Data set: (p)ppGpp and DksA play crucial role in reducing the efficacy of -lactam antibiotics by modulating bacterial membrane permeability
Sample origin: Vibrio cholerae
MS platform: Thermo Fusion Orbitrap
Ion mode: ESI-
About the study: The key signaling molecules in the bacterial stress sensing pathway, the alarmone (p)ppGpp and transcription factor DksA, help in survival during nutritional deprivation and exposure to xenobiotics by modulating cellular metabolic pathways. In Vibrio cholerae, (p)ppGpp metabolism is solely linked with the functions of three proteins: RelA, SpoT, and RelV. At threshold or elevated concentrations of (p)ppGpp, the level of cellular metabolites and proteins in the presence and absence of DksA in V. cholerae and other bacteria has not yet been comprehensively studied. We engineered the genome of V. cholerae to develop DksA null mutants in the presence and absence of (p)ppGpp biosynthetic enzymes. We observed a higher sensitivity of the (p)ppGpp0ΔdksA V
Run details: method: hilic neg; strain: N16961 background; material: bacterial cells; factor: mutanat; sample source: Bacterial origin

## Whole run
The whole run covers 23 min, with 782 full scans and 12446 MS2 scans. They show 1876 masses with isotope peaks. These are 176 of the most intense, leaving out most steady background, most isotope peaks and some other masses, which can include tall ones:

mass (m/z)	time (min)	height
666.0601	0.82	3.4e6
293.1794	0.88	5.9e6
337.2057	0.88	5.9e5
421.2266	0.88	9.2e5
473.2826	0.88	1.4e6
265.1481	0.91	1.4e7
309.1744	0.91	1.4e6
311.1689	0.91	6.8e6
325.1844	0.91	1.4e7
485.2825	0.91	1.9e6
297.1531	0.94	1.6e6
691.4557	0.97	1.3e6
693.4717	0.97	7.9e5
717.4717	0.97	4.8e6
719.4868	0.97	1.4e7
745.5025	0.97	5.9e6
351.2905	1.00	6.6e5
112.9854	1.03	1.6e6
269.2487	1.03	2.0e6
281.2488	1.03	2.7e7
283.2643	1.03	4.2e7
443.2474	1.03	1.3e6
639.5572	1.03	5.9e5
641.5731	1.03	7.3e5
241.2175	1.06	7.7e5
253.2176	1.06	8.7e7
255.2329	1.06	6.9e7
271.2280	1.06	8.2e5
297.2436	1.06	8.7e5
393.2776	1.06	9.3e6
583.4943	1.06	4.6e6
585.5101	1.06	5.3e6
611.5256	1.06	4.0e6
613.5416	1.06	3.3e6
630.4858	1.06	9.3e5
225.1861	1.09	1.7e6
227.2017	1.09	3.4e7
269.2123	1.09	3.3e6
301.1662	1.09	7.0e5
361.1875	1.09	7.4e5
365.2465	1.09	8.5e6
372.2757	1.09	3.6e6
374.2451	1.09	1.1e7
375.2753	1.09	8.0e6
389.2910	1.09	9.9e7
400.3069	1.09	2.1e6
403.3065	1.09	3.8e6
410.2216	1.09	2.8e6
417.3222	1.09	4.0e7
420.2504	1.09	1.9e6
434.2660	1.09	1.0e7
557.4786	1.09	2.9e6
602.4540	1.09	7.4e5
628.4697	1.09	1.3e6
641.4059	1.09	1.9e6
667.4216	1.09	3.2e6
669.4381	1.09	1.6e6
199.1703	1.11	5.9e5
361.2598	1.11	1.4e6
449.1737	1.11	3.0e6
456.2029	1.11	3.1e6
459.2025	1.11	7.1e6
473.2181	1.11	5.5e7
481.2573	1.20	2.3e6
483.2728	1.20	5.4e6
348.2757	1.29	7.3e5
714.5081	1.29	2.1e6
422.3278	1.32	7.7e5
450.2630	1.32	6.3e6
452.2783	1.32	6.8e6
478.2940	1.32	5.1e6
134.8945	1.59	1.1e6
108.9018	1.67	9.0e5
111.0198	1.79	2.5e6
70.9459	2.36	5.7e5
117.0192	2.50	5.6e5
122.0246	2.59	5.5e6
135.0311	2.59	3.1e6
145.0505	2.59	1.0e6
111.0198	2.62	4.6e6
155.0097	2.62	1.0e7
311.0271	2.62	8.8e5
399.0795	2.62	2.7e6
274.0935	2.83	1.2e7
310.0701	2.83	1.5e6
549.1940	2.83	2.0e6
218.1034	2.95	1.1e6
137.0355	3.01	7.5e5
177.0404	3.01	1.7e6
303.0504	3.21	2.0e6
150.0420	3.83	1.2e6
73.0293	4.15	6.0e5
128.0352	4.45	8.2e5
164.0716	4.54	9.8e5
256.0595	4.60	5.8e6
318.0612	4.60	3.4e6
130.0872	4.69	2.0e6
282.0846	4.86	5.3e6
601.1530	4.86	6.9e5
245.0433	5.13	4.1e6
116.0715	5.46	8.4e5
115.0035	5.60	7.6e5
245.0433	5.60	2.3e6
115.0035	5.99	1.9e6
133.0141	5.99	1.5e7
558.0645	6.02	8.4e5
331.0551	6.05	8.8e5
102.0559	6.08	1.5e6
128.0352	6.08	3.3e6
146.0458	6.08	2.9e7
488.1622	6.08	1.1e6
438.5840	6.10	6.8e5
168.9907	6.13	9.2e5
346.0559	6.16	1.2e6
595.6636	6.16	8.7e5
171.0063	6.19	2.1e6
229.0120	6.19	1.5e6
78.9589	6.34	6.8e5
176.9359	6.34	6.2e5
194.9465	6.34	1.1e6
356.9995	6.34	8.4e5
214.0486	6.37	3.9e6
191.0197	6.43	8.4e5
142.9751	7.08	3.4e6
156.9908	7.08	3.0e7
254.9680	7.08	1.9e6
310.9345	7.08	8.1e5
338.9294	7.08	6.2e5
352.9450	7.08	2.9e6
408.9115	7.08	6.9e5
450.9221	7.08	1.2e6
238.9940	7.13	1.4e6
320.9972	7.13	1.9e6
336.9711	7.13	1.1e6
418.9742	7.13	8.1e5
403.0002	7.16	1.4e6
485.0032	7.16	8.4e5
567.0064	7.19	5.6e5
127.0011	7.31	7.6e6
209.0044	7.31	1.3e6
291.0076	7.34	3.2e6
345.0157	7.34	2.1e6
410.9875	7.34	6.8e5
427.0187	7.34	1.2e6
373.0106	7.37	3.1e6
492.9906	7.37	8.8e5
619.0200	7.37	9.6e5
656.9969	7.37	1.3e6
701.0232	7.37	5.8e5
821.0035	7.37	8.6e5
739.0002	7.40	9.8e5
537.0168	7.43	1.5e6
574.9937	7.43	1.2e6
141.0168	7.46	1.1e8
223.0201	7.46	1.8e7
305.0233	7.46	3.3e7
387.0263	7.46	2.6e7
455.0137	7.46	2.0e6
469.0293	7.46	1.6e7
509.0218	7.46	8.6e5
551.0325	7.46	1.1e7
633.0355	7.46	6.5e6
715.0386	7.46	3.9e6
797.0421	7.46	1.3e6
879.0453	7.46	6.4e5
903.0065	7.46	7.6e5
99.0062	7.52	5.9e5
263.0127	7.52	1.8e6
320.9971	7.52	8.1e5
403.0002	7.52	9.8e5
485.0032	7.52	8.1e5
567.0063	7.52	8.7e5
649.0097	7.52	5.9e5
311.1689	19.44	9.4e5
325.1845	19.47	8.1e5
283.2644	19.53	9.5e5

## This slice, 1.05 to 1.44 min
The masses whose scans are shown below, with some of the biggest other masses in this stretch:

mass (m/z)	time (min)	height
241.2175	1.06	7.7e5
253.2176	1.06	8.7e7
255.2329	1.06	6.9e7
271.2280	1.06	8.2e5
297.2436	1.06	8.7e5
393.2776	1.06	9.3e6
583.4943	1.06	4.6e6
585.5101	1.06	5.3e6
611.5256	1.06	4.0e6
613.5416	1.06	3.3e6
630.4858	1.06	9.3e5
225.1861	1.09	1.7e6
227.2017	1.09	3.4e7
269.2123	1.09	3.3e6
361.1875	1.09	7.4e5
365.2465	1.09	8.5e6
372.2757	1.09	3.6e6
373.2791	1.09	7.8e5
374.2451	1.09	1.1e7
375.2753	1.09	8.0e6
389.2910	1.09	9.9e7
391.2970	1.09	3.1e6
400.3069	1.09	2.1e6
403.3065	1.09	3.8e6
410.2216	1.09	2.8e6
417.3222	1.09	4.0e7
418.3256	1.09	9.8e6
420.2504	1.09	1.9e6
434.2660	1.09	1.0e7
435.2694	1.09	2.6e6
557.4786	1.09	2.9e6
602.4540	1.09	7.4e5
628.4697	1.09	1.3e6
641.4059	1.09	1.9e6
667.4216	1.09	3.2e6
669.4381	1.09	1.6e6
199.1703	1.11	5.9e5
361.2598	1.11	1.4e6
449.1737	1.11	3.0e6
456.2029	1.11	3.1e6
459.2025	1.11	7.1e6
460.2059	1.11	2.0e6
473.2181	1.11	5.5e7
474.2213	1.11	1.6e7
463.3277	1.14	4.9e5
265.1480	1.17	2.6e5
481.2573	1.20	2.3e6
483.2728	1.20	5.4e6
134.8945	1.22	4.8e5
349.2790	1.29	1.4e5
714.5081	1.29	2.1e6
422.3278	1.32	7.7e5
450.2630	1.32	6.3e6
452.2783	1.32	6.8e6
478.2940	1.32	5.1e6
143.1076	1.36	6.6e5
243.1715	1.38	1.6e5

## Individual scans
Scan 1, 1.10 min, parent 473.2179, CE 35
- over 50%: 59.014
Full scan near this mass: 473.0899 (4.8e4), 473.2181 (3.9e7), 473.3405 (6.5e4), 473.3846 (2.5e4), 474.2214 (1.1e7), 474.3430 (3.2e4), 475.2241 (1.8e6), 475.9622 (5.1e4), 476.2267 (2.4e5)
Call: Tentative composition C26H33O8-. This scan alone may not settle the call.
Peak formulas, by exact mass: 59.014 C2H3O2-

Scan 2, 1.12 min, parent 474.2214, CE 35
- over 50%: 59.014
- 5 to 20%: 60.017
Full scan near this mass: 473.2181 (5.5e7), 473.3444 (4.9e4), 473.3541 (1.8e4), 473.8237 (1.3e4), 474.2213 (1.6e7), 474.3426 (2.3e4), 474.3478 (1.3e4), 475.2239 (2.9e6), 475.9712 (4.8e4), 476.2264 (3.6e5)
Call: Tentative composition C26H33O8-. What was isolated is the M+1 isotope of that ion.

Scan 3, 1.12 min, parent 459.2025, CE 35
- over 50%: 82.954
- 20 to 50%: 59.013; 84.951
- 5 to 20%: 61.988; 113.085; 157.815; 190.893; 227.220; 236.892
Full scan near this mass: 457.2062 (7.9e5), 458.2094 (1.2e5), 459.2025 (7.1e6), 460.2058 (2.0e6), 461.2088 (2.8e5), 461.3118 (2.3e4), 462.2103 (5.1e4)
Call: Appears at about the same time as scan 1, and together they fit one molecule, C24H30O6, as [M+CH3COO]- there and [M+HCOO]- here. That would make the ion C25H31O8-.

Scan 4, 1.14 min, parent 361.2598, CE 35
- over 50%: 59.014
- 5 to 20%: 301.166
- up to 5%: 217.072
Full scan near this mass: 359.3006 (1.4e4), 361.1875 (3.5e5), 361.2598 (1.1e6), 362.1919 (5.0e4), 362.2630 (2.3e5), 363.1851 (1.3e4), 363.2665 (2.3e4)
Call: Ion formula C19H37O6-; adduct and structure open.
Peak formulas, by exact mass: 59.014 C2H3O2-

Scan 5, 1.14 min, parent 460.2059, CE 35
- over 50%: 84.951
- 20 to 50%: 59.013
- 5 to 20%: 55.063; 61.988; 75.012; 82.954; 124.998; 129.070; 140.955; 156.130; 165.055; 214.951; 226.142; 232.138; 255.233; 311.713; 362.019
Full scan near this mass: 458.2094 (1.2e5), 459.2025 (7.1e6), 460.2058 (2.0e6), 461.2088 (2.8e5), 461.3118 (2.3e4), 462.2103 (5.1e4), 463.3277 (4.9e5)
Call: Ion formula C25H31O8-; adduct and structure open. What was isolated is the M+1 isotope of that ion.

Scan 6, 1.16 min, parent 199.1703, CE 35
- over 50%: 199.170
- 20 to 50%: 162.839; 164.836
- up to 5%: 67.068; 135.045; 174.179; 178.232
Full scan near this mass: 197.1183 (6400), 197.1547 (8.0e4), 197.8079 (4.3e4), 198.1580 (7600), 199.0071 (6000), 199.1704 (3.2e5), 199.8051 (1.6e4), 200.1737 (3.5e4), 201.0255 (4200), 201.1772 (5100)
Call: Tentative composition C12H23O2-.

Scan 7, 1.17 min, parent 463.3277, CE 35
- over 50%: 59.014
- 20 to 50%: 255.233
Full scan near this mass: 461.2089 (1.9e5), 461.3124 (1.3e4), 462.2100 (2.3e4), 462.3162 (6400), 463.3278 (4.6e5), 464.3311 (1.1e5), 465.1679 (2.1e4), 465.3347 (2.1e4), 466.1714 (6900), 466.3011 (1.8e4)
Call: Ion formula C24H47O8-; adduct and structure open. Another ion of the same compound would help confirm this.
Peak formulas, by exact mass: 255.233 C16H31O2-; 59.014 C2H3O2-

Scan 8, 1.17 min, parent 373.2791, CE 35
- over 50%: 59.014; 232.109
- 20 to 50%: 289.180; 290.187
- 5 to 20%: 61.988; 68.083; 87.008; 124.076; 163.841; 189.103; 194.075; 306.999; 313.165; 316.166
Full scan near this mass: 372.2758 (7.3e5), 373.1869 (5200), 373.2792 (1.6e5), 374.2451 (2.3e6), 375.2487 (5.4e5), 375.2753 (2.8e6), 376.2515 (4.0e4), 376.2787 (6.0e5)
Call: Ion formula C20H38NO5-; adduct and structure open. What was isolated is the M+1 isotope of that ion.

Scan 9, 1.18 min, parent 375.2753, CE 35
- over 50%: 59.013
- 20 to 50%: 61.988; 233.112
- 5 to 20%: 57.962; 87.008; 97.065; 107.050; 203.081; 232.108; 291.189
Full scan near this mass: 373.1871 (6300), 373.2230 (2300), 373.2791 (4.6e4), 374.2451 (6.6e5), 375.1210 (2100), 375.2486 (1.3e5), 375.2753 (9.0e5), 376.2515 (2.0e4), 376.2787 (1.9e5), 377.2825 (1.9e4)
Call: Tentative composition C20H39O6-.
Peak formulas, by exact mass: 107.050 C7H7O-; 97.065 C6H9O-; 87.008 C3H3O3-; 59.013 C2H3O2-

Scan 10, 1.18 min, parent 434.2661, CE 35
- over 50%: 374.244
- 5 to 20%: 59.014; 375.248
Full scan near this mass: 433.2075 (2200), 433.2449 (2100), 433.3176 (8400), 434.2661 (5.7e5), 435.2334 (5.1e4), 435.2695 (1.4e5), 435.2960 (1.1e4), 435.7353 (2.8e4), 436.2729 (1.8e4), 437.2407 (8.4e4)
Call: Ion C23H36N3O5-, likely [M+CH3COO]- of C21H33N3O3; structure open.
Peak formulas, by exact mass: 374.244 C21H32N3O3- loss of C2H4O2; 59.014 C2H3O2-
Structure candidates for C21H33N3O3 [M+CH3COO]-, most likely first: 0.31 CC(C)(C)C(=O)Nc1cc(NC(=O)C(C)(C)C)cc(NC(=O)C(C)(C)C)c1; 0.04 N-[3,5-bis(3-methylbutanoylamino)phenyl]-3-methylbutanamide, CC(C)CC(=O)Nc1cc(NC(=O)CC(C)C)cc(NC(=O)CC(C)C)c1; 0.65 other

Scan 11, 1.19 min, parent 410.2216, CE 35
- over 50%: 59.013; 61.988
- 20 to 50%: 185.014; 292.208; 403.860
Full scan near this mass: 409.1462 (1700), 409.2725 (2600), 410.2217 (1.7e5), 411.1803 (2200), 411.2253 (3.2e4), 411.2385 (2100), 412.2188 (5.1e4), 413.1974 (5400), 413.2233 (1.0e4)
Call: Appears at about the same time as scan 10, and together they fit one molecule, C21H33N3O3, as [M+CH3COO]- there and [M+Cl]- here. The ion is then C21H33ClN3O3-.
Peak formulas, by exact mass: 59.013 C2H3O2-

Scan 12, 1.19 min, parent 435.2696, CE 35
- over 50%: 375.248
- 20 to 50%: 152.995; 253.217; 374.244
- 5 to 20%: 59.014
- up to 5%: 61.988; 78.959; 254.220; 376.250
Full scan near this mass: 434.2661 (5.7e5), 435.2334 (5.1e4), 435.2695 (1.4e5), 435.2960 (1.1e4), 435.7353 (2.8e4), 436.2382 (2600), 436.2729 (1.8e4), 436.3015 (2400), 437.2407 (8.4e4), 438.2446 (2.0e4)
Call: Tentative composition C23H36N3O5-. What was isolated is the M+1 isotope of that ion.

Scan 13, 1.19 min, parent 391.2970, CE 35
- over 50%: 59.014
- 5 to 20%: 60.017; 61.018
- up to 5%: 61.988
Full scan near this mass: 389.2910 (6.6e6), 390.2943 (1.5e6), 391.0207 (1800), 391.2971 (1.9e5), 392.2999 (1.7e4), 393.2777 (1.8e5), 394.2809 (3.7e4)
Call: Ion formula C21H41O6-; adduct and structure open. What was isolated is the M+2 isotope of that ion.

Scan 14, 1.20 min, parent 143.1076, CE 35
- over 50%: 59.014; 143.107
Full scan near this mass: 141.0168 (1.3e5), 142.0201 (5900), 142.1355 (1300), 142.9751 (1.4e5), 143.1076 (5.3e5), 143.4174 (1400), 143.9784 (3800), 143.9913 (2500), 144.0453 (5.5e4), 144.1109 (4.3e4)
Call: Ion C8H15O2-, likely [M-H]- of C8H16O2; structure open.
Peak formulas, by exact mass: 143.107 C8H15O2- (precursor); 59.014 C2H3O2- loss of C6H12
Structure candidates for C8H16O2 [M-H]-, most likely first: 0.25 Hexyl acetate, CCCCCCOC(C)=O; 0.75 other

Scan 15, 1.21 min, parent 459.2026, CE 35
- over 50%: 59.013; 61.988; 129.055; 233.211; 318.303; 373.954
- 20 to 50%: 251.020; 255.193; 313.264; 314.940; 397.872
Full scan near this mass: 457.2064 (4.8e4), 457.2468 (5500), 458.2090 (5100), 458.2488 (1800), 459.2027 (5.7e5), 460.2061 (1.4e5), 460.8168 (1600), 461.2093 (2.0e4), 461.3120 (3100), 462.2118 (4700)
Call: Appears at about the same time as scan 1, and the two masses fit one molecule, C24H30O6, as [M+CH3COO]- there and [M+HCOO]- here. The ion is then C25H31O8-.

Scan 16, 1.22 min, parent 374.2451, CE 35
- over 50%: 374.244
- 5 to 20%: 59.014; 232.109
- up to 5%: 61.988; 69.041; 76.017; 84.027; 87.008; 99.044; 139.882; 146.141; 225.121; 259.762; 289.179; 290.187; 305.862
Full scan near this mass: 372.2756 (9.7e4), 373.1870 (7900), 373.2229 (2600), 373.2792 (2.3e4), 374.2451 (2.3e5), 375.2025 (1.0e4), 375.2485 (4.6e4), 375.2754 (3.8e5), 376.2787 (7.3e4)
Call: Comes out with scan 10, and the two masses fit one molecule, C21H33N3O3, as [M+CH3COO]- there and [M-H]- here. That would make the ion C21H32N3O3-.
Peak formulas, by exact mass: 374.244 C21H32N3O3- (precursor); 290.187 C16H24N3O2- loss of C5H8O; 289.179 C16H23N3O2-•; 232.109 C12H14N3O2- loss of C9H18O; 99.044 C5H7O2-; 87.008 C3H3O3-; 59.014 C2H3O2-

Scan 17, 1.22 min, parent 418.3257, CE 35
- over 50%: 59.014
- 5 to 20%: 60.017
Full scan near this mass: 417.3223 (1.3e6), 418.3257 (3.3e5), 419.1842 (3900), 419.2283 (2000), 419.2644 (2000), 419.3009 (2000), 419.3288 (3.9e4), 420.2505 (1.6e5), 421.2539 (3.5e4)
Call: Ion formula C23H45O6-; adduct and structure open. What was isolated is the M+1 isotope of that ion.

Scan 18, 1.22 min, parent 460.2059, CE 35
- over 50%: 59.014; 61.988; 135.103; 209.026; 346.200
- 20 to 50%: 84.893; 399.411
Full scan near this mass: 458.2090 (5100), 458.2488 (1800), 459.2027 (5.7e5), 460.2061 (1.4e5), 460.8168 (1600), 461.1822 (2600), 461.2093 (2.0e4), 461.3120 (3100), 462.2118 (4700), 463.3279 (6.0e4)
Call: Ion formula C25H31O8-; adduct and structure open. What was isolated is the M+1 isotope of that ion.

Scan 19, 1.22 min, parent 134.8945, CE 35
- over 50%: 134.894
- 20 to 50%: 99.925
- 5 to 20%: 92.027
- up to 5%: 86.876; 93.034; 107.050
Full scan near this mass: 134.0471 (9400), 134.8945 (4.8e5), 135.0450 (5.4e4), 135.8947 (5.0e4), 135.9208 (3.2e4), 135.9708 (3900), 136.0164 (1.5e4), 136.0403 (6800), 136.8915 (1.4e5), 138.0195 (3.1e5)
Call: Unknown.

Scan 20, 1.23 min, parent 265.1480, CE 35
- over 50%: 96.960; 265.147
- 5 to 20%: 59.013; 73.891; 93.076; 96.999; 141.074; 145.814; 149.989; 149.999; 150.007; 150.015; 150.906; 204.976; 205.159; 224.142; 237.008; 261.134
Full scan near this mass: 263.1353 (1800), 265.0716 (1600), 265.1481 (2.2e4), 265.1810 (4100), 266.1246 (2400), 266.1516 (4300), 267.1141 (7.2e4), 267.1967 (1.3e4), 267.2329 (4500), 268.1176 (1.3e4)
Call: [M-H]- of C12H26O4S; a weak lead is Dodecyl sulfate, CCCCCCCCCCCCOS(=O)(=O)O or something close to it. Class: Organic sulfuric acids and derivatives. This scan alone may not settle the call.
Peak formulas, by exact mass: 265.147 C12H25O4S- (precursor); 141.074 C8H13S-; 96.960 HO4S- loss of C12H24; 59.013 C2H3O2-

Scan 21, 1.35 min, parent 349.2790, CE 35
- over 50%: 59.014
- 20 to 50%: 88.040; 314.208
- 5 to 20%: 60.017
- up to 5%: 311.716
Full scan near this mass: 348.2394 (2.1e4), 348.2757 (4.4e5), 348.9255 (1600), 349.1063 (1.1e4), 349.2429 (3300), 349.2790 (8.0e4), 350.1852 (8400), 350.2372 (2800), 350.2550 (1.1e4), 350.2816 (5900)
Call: Ion formula C18H38NO5-; adduct and structure open. What was isolated is the M+1 isotope of that ion.

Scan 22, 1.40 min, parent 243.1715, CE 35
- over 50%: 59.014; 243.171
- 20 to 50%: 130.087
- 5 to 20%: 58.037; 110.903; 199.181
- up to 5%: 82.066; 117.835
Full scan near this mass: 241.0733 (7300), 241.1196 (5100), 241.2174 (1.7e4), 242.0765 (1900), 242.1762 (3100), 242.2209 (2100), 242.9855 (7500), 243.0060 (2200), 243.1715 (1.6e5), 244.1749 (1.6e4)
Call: Ion formula C12H23N2O3-; adduct and structure open.
Peak formulas, by exact mass: 243.171 C12H23N2O3- (precursor); 199.181 C11H23N2O- loss of CO2; 130.087 C6H12NO2- loss of C6H11NO; 82.066 C5H8N- loss of C7H15NO3; 59.014 C2H3O2- loss of C10H20N2O

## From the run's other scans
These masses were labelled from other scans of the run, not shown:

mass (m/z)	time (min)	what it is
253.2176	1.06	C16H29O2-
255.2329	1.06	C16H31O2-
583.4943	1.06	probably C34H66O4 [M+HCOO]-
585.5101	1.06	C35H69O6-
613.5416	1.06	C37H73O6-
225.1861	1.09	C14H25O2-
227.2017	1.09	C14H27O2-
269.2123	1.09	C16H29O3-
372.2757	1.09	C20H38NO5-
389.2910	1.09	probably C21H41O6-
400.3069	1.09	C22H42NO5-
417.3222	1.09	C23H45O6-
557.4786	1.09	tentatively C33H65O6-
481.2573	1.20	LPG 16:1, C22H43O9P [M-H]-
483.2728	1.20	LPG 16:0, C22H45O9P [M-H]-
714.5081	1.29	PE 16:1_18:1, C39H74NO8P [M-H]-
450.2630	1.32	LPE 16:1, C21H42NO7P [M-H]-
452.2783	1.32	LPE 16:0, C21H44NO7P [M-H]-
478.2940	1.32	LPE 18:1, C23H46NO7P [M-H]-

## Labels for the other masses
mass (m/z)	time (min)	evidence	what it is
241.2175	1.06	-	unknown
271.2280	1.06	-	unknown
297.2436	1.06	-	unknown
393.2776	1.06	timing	probably [M+Cl]- of the molecule that gives 417.3222 (C21H42O4)
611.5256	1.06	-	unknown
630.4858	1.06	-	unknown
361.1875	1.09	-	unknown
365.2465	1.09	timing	probably [M+Cl]- of the molecule that gives 389.2910 (C19H38O4)
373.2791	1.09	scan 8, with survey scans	probably an isotope peak of 372.2757
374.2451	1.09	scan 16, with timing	probably [M-H]- of the molecule that gives 434.2660 (C21H33N3O3)
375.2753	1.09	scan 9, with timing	probably [M+HCOO]- of the molecule that gives 389.2910 (C19H38O4)
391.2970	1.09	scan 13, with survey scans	probably an isotope peak of 389.2910
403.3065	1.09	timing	probably [M+HCOO]- of the molecule that gives 417.3222 (C21H42O4)
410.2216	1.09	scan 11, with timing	probably [M+Cl]- of the molecule that gives 434.2660 (C21H33N3O3)
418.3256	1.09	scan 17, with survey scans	probably an isotope peak of 417.3222
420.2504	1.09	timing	probably [M+HCOO]- of the molecule that gives 434.2660 (C21H33N3O3)
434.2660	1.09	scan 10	probably C21H33N3O3 [M+CH3COO]-
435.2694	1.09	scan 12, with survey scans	probably an isotope peak of 434.2660
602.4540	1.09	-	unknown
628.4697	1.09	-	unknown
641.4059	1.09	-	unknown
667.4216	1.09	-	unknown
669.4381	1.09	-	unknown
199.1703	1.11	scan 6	tentatively C12H23O2-
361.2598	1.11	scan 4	C19H37O6-
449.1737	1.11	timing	probably [M+Cl]- of the molecule that gives 473.2181 (tentatively C24H30O6)
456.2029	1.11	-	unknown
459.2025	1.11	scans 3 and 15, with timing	probably [M+HCOO]- of the molecule that gives 473.2181 (tentatively C24H30O6)
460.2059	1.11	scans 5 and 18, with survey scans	probably an isotope peak of 459.2025
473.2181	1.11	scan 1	tentatively C26H33O8-, which with 459.2025 and 449.1737 fits [M+CH3COO]- of C24H30O6
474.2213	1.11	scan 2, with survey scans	probably an isotope peak of 473.2181
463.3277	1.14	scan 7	probably C24H47O8-
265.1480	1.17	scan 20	tentatively Dodecyl sulfate or an isomer, C12H26O4S [M-H]-, usually a lab contaminant
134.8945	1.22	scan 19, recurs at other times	unknown (perhaps background, or a peak's tail)
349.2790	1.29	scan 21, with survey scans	probably an isotope peak of 348.2757
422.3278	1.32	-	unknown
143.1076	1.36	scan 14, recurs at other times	probably C8H16O2 [M-H]- (perhaps background, or a peak's tail)
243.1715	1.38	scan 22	C12H23N2O3-

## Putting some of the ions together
- At 1.09 min, 4 masses probably come from one molecule, C21H33N3O3: 434.2660 [M+CH3COO]-, 374.2451 [M-H]-, 420.2504 [M+HCOO]- and 410.2216 [M+Cl]-.
- At 1.09 min, 3 masses probably come from one molecule, C19H38O4: 389.2910 [M+CH3COO]-, 375.2753 [M+HCOO]- and 365.2465 [M+Cl]-.
- At 1.09 min, 3 masses probably come from one molecule, C21H42O4: 417.3222 [M+CH3COO]-, 403.3065 [M+HCOO]- and 393.2776 [M+Cl]-.
- At 1.11 min, 3 masses probably come from one molecule, C24H30O6: 473.2181 [M+CH3COO]-, 459.2025 [M+HCOO]- and 449.1737 [M+Cl]-.